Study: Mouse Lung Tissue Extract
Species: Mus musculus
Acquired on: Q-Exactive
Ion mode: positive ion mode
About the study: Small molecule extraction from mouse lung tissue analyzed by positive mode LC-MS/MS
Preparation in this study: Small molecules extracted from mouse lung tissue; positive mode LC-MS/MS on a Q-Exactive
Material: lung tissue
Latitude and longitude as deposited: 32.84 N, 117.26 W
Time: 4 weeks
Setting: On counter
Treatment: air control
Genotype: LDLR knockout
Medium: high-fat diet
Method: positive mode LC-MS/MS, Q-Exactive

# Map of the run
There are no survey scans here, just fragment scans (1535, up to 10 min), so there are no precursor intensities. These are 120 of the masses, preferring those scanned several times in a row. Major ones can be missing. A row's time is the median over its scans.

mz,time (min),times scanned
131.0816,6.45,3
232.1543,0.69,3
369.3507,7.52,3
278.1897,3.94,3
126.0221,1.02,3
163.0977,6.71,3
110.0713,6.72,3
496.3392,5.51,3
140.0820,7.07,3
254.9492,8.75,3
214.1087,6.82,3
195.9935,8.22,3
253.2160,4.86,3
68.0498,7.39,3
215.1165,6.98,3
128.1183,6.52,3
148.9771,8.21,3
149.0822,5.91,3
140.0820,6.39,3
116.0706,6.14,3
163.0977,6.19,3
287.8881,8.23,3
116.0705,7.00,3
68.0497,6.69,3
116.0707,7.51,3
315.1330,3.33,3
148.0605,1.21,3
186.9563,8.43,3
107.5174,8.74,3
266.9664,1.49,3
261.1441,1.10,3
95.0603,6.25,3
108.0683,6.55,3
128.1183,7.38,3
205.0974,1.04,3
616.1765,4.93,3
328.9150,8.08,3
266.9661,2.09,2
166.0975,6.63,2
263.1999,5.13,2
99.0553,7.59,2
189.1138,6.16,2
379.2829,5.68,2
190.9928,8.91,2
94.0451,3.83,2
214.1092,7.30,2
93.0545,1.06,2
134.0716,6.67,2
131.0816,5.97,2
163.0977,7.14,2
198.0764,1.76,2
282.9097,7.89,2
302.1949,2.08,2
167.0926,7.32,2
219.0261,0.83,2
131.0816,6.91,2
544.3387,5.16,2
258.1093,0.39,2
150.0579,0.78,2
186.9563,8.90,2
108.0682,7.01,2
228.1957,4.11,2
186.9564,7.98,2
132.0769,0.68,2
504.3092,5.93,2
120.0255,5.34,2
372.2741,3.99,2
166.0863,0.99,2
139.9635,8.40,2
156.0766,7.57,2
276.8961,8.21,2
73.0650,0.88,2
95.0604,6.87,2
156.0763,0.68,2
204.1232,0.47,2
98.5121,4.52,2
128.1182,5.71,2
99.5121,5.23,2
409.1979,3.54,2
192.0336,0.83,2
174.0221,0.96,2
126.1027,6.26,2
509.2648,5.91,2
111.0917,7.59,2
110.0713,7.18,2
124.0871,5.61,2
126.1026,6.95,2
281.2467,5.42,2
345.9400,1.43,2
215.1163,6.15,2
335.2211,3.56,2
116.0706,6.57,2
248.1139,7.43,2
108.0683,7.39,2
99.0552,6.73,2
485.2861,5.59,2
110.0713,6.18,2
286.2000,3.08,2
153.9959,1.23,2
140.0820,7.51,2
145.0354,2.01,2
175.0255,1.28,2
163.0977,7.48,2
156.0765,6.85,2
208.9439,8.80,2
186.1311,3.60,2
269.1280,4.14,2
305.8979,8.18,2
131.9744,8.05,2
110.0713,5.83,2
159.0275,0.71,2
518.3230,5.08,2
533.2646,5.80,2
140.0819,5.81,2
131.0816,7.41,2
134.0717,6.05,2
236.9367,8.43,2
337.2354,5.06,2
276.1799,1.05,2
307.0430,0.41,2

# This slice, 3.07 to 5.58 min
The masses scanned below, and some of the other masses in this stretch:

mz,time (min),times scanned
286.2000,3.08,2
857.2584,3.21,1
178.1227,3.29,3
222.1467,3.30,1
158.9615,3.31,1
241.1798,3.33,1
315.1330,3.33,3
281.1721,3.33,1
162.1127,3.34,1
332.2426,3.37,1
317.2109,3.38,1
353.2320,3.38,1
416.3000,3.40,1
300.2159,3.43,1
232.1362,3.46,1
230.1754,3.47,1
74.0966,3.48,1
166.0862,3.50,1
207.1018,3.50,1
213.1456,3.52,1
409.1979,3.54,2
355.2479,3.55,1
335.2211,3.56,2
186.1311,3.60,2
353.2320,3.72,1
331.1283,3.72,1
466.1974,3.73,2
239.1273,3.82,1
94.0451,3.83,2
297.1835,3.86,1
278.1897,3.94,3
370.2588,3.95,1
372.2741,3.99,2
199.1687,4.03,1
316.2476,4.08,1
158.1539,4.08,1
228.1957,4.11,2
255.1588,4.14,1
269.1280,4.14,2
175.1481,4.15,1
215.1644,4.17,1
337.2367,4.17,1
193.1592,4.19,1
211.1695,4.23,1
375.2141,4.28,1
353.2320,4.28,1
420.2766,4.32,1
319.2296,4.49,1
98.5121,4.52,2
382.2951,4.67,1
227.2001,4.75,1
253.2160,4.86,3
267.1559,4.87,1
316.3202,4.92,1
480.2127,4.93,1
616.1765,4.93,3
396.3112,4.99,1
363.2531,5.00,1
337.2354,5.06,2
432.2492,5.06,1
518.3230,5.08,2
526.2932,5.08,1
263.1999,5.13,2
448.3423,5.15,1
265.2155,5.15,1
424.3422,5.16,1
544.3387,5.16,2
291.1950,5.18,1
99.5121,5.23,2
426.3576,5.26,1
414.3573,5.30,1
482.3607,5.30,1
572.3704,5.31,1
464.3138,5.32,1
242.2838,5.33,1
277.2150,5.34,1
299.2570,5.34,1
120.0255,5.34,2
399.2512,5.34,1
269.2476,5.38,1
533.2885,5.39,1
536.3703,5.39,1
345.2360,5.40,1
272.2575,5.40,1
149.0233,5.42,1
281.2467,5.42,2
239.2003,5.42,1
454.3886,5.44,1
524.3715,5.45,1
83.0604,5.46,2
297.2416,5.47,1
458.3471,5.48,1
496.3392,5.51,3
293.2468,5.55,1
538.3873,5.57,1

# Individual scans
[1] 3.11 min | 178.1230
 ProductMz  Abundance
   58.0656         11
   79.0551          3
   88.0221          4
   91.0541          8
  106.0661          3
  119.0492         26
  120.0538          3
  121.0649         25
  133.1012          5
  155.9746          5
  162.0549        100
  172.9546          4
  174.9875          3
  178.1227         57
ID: Ion formula probably C11H16NO+.

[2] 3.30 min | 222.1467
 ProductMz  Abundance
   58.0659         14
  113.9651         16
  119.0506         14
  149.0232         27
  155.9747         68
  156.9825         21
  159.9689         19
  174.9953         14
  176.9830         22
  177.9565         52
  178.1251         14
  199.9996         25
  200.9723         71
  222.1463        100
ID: Ion formula probably C11H21NNaO2+. This ion alone may not settle the call. Some main peaks are unassigned, so the spectrum may be mixed.

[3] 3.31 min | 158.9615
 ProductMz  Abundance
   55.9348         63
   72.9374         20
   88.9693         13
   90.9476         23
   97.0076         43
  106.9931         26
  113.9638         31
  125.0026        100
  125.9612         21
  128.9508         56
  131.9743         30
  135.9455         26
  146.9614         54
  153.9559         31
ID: Reads as salt cluster ion.

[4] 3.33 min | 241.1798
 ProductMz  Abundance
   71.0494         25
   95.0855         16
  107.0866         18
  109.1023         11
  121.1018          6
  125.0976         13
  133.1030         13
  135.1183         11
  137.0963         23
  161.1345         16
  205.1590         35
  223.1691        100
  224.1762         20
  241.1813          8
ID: Ion C14H25O3+, likely [M+H]+ of C14H24O3; structure open.
Annotated peaks: 241.1813 = C14H25O3+ (precursor); 223.1691 = C14H23O2+ (loss of H2O); 205.1590 = C14H21O+ (loss of 2 H2O); 137.0963 = C9H13O+; 121.1018 = C9H13+; 109.1023 = C8H13+; 107.0866 = C8H11+; 95.0855 = C7H11+; 71.0494 = C4H7O+

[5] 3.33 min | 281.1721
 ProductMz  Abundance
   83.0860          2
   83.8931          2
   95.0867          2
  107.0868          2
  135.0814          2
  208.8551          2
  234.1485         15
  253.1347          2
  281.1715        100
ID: Ion formula probably C14H26NaO4+. The call may need more than this one scan.

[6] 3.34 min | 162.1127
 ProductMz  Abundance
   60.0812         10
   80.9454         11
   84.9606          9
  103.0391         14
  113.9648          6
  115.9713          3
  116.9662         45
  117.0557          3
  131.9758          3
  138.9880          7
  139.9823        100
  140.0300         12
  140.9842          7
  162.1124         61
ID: The ion is C7H16NO3+. Some main peaks are unassigned, so the spectrum may be mixed.

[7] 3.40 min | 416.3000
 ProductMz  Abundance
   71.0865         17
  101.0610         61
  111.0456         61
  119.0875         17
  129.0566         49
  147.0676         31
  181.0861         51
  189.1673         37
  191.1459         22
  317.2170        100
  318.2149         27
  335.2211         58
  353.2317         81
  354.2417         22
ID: Ion formula probably C22H42NO6+.
Annotated peaks: 354.2417 = C20H34O5+•; 353.2317 = C20H33O5+; 335.2211 = C20H31O4+; 181.0861 = C10H13O3+; 101.0610 = C5H9O2+; 71.0865 = C5H11+

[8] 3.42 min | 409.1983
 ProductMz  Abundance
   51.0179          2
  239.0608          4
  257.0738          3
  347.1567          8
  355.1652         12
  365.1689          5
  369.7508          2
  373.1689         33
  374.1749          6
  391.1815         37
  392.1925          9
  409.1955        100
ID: The ion is C23H30NaO5+. A better scan would help confirm this.

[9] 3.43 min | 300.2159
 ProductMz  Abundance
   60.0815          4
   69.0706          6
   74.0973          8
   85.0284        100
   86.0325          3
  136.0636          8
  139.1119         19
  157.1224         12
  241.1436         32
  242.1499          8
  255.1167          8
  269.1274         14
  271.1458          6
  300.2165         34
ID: Fragments are those of a acylcarnitine. Mass fits CAR 9:1, C16H29NO4, as [M+H]+.
Annotated peaks: 300.2165 = C16H30NO4+ (precursor); 241.1436 = C13H21O4+ (loss of C3H9N); 157.1224 = C9H17O2+; 139.1119 = C9H15O+; 85.0284 = C4H5O2+; 74.0973 = C4H12N+; 69.0706 = C5H9+; 60.0815 = C3H10N+

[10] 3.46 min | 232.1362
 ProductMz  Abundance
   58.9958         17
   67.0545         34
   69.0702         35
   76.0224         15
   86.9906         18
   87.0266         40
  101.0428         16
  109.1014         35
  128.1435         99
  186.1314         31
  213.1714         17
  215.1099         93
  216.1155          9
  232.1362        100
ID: Tentatively 2-heptyl-1,3-thiazolidine-4-carboxylic acid, CCCCCCCC1NC(C(=O)O)CS1 (C11H21NO2S, [M+H]+). Class: Carboxylic acids and derivatives.
Possible structures for C11H21NO2S [M+H]+ (probability): 2-heptyl-1,3-thiazolidine-4-carboxylic acid, CCCCCCCC1NC(C(=O)O)CS1: 51%; 2-heptan-3-yl-1,3-thiazolidine-4-carboxylic acid, CCCCC(CC)C1NC(C(=O)O)CS1: 6%; none of these: 43%
Annotated peaks: 232.1362 = C11H22NO2S+ (precursor); 215.1099 = C11H19O2S+ (loss of NH3); 186.1314 = C10H20NS+ (loss of CH2O2); 128.1435 = C8H18N+; 109.1014 = C8H13+; 101.0428 = C5H9S+; 87.0266 = C4H7S+; 86.9906 = C3H3OS+; 76.0224 = C2H6NS+; 69.0702 = C5H9+; 67.0545 = C5H7+; 58.9958 = C2H3S+

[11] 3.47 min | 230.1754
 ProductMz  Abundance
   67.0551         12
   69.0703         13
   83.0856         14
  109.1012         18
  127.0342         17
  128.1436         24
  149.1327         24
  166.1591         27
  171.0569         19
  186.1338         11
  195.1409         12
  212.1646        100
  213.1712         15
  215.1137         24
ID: The ion is C12H24NO3+.
Annotated peaks: 212.1646 = C12H22NO2+ (loss of H2O); 166.1591 = C11H20N+ (loss of CH2O2 + H2O); 149.1327 = C11H17+; 128.1436 = C8H18N+; 109.1012 = C8H13+; 83.0856 = C6H11+; 69.0703 = C5H9+; 67.0551 = C5H7+

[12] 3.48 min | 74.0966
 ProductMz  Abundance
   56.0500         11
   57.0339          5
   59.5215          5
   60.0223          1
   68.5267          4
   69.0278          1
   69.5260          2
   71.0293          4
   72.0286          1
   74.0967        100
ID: Ion formula probably C4H12N+. A better scan would help confirm this.

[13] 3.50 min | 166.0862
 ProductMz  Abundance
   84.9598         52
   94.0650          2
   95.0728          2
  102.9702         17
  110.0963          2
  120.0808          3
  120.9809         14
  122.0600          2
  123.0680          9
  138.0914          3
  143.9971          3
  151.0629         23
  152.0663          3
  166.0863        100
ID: Ion C9H12NO2+, likely [M+H]+ of C9H11NO2; structure open.

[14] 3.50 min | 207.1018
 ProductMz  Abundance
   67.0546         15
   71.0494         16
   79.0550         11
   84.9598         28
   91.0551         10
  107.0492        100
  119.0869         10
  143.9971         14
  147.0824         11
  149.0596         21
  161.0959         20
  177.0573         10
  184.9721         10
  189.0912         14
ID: The ion is C12H15O3+.
Annotated peaks: 189.0912 = C12H13O2+ (loss of H2O); 161.0959 = C11H13O+ (loss of CH2O2); 149.0596 = C9H9O2+ (loss of C3H6O); 107.0492 = C7H7O+; 91.0551 = C7H7+; 79.0550 = C6H7+; 71.0494 = C4H7O+; 67.0546 = C5H7+

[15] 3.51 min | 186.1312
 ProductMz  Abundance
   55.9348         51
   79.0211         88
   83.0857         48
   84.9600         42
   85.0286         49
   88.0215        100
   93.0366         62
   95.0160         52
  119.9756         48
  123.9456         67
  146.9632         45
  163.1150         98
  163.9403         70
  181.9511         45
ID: Ion formula probably C10H20NS+. Possibly formed in the source. Some main peaks are unassigned, so the spectrum may be mixed.

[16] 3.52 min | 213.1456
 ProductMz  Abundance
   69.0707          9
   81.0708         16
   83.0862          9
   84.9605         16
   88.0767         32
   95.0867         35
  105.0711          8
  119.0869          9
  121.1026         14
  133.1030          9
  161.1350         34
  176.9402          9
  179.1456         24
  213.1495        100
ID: The ion is C12H21O3+.

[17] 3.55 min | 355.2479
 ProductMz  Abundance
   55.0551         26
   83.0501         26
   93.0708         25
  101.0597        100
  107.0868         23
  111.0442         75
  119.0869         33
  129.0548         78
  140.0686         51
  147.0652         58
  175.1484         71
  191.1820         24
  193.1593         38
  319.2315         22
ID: The ion is C20H35O5+.
Possible structures for C20H34O5 [M+H]+ (probability): CCCCCCC=CC1C(O)CC(O)C1CC(=O)CCCCC(=O)O: 10%; CCCCCC(O)C=CC1CCC(O)C1CC(=O)CCCCC(=O)O (in silico): 9%; 6-beta-Prostaglandin I1, CCCCCC(O)C=CC1C(O)CC2OC(CCCCC(=O)O)CC21: 8%; none of these: 73%
Annotated peaks: 193.1593 = C13H21O+; 175.1484 = C13H19+; 147.0652 = C6H11O4+; 129.0548 = C6H9O3+; 111.0442 = C6H7O2+; 107.0868 = C8H11+; 101.0597 = C5H9O2+; 93.0708 = C7H9+; 83.0501 = C5H7O+; 55.0551 = C4H7+

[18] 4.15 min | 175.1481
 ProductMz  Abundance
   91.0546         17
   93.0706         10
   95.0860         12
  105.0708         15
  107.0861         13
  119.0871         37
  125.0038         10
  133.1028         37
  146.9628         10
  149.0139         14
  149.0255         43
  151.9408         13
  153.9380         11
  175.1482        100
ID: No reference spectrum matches. Formula: undetermined. Neutral losses: C5H8 to 107.0861. By mass alone: 107.0861 C8H11+, 105.0708 C8H9+, 95.0860 C7H11+, 93.0706 C7H9+, 91.0546 C7H7+. Commonly read as 91.0546 (benzyl or tropylium), though other structures fit.

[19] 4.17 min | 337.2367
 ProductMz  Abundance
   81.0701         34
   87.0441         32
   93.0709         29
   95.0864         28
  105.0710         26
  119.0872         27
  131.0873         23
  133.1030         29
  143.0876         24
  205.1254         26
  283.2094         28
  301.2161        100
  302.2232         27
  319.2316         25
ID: The ion is C20H33O4+. A better scan would help confirm this.

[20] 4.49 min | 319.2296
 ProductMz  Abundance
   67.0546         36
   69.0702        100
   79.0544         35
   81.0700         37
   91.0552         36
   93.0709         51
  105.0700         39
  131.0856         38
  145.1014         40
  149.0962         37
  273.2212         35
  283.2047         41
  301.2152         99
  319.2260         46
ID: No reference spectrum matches. Formula: undetermined. By mass alone: 105.0700 C8H9+, 93.0709 C7H9+, 91.0552 C7H7+, 81.0700 C6H9+, 79.0544 C6H7+, 69.0702 C5H9+, 67.0546 C5H7+. Commonly read as 91.0552 (benzyl or tropylium), though other structures fit.

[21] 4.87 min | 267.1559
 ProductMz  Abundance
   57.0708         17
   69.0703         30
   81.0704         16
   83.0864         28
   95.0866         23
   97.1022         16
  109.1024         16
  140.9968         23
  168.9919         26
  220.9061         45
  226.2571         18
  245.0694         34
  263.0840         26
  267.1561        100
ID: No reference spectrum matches. Formula: undetermined. By mass alone: 109.1024 C8H13+, 97.1022 C7H13+, 95.0866 C7H11+, 83.0864 C6H11+, 81.0704 C6H9+, 69.0703 C5H9+, 57.0708 C4H9+.

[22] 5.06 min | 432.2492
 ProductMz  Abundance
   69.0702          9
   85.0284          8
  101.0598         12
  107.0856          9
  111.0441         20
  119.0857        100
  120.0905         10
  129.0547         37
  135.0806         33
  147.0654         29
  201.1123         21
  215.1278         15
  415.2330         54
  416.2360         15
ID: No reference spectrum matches. Formula: undetermined. By mass alone: 119.0857 C9H11+, 107.0856 C8H11+, 85.0284 C4H5O2+, 69.0702 C5H9+.

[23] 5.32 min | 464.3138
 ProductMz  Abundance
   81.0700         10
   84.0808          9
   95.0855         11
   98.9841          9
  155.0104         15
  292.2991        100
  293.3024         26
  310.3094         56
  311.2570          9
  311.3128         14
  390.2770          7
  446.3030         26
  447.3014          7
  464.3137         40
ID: Ion C23H47NO6P+, likely [M+H]+ of C23H46NO6P; structure open. Class: Glycerophospholipids.
Possible structures for C23H46NO6P [M+H]+ (probability): CCCCCC=CCC=CCCCCCCCCNCCOP(=O)(O)OCC(O)CO (in silico): 13%; none of these: 87%
Annotated peaks: 464.3137 = C23H47NO6P+ (precursor); 446.3030 = C23H45NO5P+ (loss of H2O); 390.2770 = C20H41NO4P+ (loss of C3H6O2); 311.2570 = C19H35O3+; 310.3094 = C20H40NO+; 292.2991 = C20H38N+; 155.0104 = C3H8O5P+; 98.9841 = H4O4P+; 95.0855 = C7H11+; 84.0808 = C5H10N+; 81.0700 = C6H9+

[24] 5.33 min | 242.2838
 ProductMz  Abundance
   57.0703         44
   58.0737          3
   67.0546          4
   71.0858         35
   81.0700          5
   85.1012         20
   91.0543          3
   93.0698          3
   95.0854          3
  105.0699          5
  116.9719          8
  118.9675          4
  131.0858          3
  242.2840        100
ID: The ion is C16H36N+. Class: Organonitrogen compounds.
Annotated peaks: 242.2840 = C16H36N+ (precursor); 85.1012 = C6H13+; 71.0858 = C5H11+; 57.0703 = C4H9+

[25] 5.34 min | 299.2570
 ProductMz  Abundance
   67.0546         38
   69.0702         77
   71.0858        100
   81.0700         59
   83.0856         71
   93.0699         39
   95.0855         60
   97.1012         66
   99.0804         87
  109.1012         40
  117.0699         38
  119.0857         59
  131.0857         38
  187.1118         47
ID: The ion is C18H35O3+.
Annotated peaks: 131.0857 = C10H11+; 119.0857 = C9H11+; 117.0699 = C9H9+; 109.1012 = C8H13+; 99.0804 = C6H11O+; 97.1012 = C7H13+; 95.0855 = C7H11+; 93.0699 = C7H9+; 83.0856 = C6H11+; 81.0700 = C6H9+; 71.0858 = C5H11+; 69.0702 = C5H9+; 67.0546 = C5H7+

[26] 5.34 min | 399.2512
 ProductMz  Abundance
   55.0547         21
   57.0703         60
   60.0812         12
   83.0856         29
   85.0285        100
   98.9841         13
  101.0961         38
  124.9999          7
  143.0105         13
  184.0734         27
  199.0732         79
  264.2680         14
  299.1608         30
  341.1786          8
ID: C18H39O7P, seen as [M+H]+; assigned to Tri(butoxyethyl)phosphate, CCCCOCCOP(=O)(OCCOCCCC)OCCOCCCC. Class: Organic phosphoric acids and derivatives.
Possible structures for C18H39O7P [M+H]+ (probability): Tri(butoxyethyl)phosphate, CCCCOCCOP(=O)(OCCOCCCC)OCCOCCCC: 92%; none of these: 8%
Annotated peaks: 299.1608 = C12H28O6P+ (piece *OP(=O)(OCCOCCCC)OCCOCCCC); 199.0732 = C6H16O5P+; 143.0105 = C2H8O5P+; 124.9999 = C2H6O4P+; 101.0961 = C6H13O+ (piece *CCOCCCC); 98.9841 = H4O4P+; 85.0285 = C4H5O2+; 83.0856 = C6H11+; 57.0703 = C4H9+ (piece *CCCC); 55.0547 = C4H7+

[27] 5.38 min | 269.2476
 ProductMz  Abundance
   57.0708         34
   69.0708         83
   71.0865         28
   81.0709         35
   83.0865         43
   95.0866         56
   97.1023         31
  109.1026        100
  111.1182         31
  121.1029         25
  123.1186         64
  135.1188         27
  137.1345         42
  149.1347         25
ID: The ion is C17H33O2+. A better scan would help confirm this.

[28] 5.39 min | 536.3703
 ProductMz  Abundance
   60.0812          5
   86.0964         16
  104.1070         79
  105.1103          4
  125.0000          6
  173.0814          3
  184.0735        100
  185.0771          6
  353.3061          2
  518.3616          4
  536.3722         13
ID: Lipid: LPC 19:1 (C27H54NO7P, [M+H]+). Double-bond position and branching are not determined.
Annotated peaks: 536.3722 = C27H55NO7P+ (precursor); 518.3616 = C27H53NO6P+ (loss of H2O); 184.0735 = C5H15NO4P+; 125.0000 = C2H6O4P+; 104.1070 = C5H14NO+; 86.0964 = C5H12N+; 60.0812 = C3H10N+

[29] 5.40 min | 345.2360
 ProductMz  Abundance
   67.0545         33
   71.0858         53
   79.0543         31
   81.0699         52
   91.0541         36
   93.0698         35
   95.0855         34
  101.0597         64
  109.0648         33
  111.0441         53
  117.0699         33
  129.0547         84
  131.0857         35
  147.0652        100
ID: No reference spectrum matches. Tentative formulas, best first: C17H33N2O5+ 0.12. By mass alone: 131.0857 C10H11+, 117.0699 C9H9+, 95.0855 C7H11+, 93.0698 C7H9+, 91.0541 C7H7+, 81.0699 C6H9+, 79.0543 C6H7+, 71.0858 C5H11+, 67.0545 C5H7+. Commonly read as 91.0541 (benzyl or tropylium), though other structures fit.

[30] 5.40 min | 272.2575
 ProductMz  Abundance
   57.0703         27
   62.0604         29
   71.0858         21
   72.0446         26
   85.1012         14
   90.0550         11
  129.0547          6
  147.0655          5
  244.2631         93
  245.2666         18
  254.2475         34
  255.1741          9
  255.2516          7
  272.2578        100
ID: The ion is C16H34NO2+.
Annotated peaks: 272.2578 = C16H34NO2+ (precursor); 254.2475 = C16H32NO+ (loss of H2O); 244.2631 = C15H34NO+ (loss of CO); 90.0550 = C3H8NO2+; 85.1012 = C6H13+; 72.0446 = C3H6NO+; 71.0858 = C5H11+; 62.0604 = C2H8NO+; 57.0703 = C4H9+

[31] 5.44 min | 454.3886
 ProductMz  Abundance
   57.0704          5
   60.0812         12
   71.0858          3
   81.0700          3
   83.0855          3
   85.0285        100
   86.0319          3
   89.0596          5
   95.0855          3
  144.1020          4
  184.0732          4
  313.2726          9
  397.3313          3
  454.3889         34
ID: Lipid: CAR 20:1 (C27H51NO4, [M+H]+).
Annotated peaks: 454.3889 = C27H52NO4+ (precursor); 313.2726 = C19H37O3+; 85.0285 = C4H5O2+; 60.0812 = C3H10N+; 57.0704 = C4H9+

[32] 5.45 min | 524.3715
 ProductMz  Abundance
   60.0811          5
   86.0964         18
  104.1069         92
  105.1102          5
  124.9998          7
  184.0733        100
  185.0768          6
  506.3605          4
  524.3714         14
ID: [M+H]+ of LPC 18:0, C26H54NO7P (rule-based lipid annotation). The spectrum gives chain length, not branching or attachment site.
Annotated peaks: 524.3714 = C26H55NO7P+ (precursor); 506.3605 = C26H53NO6P+ (loss of H2O); 184.0733 = C5H15NO4P+; 124.9998 = C2H6O4P+; 104.1069 = C5H14NO+; 86.0964 = C5H12N+; 60.0811 = C3H10N+

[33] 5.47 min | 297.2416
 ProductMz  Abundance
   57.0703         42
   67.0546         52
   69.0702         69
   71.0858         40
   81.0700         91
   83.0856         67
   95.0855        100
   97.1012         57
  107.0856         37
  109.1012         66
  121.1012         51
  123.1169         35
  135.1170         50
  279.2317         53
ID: The ion is C18H33O3+.
Annotated peaks: 279.2317 = C18H31O2+ (loss of H2O); 135.1170 = C10H15+; 123.1169 = C9H15+; 121.1012 = C9H13+; 109.1012 = C8H13+; 107.0856 = C8H11+; 97.1012 = C7H13+; 95.0855 = C7H11+; 83.0856 = C6H11+; 81.0700 = C6H9+; 71.0858 = C5H11+; 69.0702 = C5H9+; 67.0546 = C5H7+; 57.0703 = C4H9+

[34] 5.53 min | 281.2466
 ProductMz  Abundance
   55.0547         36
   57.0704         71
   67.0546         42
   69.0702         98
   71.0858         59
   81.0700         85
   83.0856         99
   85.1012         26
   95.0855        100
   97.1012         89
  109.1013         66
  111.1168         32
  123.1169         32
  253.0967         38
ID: The ion is C18H33O2+. Class: Fatty Acyls.
Annotated peaks: 123.1169 = C9H15+; 111.1168 = C8H15+; 109.1013 = C8H13+; 97.1012 = C7H13+; 95.0855 = C7H11+; 85.1012 = C6H13+; 83.0856 = C6H11+; 81.0700 = C6H9+; 71.0858 = C5H11+; 69.0702 = C5H9+; 67.0546 = C5H7+; 57.0704 = C4H9+; 55.0547 = C4H7+

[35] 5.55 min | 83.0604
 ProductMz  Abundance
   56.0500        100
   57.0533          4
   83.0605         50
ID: Ion C4H7N2+, likely [M+H]+ of C4H6N2; structure open.
Possible structures for C4H6N2 [M+H]+ (probability): Fomepizole, Cc1cn[nH]c1: 39%; 4-methylimidazole, Cc1cnc[nH]1: 9%; none of these: 52%
Annotated peaks: 83.0605 = C4H7N2+ (precursor); 56.0500 = C3H6N+ (loss of HCN)

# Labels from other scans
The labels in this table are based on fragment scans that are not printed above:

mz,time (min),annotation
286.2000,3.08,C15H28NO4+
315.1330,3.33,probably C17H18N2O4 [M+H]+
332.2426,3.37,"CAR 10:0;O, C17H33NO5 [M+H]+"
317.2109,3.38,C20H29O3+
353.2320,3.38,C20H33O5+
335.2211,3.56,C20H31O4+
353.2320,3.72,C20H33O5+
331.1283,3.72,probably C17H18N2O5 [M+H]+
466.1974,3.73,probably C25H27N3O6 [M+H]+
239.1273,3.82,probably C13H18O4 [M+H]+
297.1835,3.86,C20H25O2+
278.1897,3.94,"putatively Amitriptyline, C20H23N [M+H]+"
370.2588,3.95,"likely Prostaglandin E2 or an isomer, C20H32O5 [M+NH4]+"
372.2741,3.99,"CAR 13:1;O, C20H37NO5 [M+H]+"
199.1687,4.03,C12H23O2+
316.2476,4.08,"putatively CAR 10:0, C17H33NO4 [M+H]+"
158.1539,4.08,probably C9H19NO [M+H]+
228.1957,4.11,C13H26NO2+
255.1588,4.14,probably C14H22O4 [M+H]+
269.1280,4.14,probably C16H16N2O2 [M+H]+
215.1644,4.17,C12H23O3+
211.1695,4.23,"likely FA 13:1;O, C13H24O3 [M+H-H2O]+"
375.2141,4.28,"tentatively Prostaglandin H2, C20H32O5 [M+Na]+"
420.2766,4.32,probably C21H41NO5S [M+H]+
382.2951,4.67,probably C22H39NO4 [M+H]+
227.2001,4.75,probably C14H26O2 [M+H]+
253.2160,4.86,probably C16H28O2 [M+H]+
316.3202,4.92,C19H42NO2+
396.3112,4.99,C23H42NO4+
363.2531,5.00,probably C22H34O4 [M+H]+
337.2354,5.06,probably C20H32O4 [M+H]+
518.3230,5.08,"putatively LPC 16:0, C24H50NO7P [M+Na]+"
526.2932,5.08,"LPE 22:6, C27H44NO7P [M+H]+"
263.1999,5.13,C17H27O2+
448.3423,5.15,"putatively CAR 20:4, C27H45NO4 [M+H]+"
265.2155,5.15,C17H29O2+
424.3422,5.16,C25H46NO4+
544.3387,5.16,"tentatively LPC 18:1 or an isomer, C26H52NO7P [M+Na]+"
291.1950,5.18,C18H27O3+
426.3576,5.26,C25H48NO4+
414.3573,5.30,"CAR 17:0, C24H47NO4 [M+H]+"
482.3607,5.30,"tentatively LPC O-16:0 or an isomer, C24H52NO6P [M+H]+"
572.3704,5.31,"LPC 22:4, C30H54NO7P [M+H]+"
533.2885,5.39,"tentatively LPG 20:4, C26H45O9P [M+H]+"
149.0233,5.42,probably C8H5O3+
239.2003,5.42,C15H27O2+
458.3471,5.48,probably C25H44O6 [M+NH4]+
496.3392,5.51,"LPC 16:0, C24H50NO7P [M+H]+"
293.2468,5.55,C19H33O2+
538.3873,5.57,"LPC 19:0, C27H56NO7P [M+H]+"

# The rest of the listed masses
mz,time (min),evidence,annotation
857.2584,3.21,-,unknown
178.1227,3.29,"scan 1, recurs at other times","tentatively C11H16NO+ (perhaps background, or a peak's tail)"
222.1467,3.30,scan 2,tentatively C11H21NNaO2+ (the spectrum may be mixed)
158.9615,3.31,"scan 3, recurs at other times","probably a salt cluster ion (perhaps background, or a peak's tail)"
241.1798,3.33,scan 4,probably C14H24O3 [M+H]+
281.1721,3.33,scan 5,tentatively C14H26NaO4+
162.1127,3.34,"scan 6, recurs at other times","probably C7H16NO3+ (the spectrum may be mixed) (perhaps background, or a peak's tail)"
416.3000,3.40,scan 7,tentatively C22H42NO6+
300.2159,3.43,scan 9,"CAR 9:1, C16H29NO4 [M+H]+"
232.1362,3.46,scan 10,"tentatively 2-heptyl-1,3-thiazolidine-4-carboxylic acid, C11H21NO2S [M+H]+"
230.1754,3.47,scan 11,C12H24NO3+
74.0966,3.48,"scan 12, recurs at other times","tentatively C4H12N+ (perhaps background, or a peak's tail)"
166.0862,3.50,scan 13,probably C9H11NO2 [M+H]+
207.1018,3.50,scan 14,C12H15O3+
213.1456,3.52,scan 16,probably C12H21O3+
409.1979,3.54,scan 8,probably C23H30NaO5+
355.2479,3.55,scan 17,C20H35O5+
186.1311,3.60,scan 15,tentatively C10H20NS+ (the spectrum may be mixed)
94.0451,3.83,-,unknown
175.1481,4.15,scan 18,unknown
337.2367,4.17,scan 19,probably C20H33O4+
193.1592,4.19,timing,probably [M+H-2H2O]+ of the molecule that gives 211.1695 (likely FA 13:1;O)
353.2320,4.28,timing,probably [M+H]+ of the molecule that gives 375.2141 (tentatively Prostaglandin H2)
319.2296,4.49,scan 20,unknown
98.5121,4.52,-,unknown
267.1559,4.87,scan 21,unknown
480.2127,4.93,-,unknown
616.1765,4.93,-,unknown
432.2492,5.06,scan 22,unknown
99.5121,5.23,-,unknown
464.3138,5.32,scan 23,probably C23H46NO6P [M+H]+
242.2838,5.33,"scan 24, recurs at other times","C16H36N+ (perhaps background, or a peak's tail)"
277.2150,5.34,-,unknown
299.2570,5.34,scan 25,C18H35O3+
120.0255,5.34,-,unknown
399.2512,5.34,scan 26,"Tri(butoxyethyl)phosphate, C18H39O7P [M+H]+, usually a lab contaminant"
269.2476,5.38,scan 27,probably C17H33O2+
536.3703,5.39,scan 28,"LPC 19:1, C27H54NO7P [M+H]+"
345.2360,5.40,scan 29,unknown
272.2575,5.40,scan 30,C16H34NO2+
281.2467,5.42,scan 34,C18H33O2+
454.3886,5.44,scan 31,"CAR 20:1, C27H51NO4 [M+H]+"
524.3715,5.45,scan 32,"LPC 18:0, C26H54NO7P [M+H]+"
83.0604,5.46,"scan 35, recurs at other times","probably C4H6N2 [M+H]+ (perhaps background, or a peak's tail)"
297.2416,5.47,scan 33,C18H33O3+

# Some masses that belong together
- At 4.23 min, 2 masses probably come from one molecule, likely FA 13:1;O (C13H24O3): 211.1695 [M+H-H2O]+ and 193.1592 [M+H-2H2O]+.
- At 4.28 min, 2 masses probably come from one molecule, tentatively Prostaglandin H2 (C20H32O5): 375.2141 [M+Na]+ and 353.2320 [M+H]+.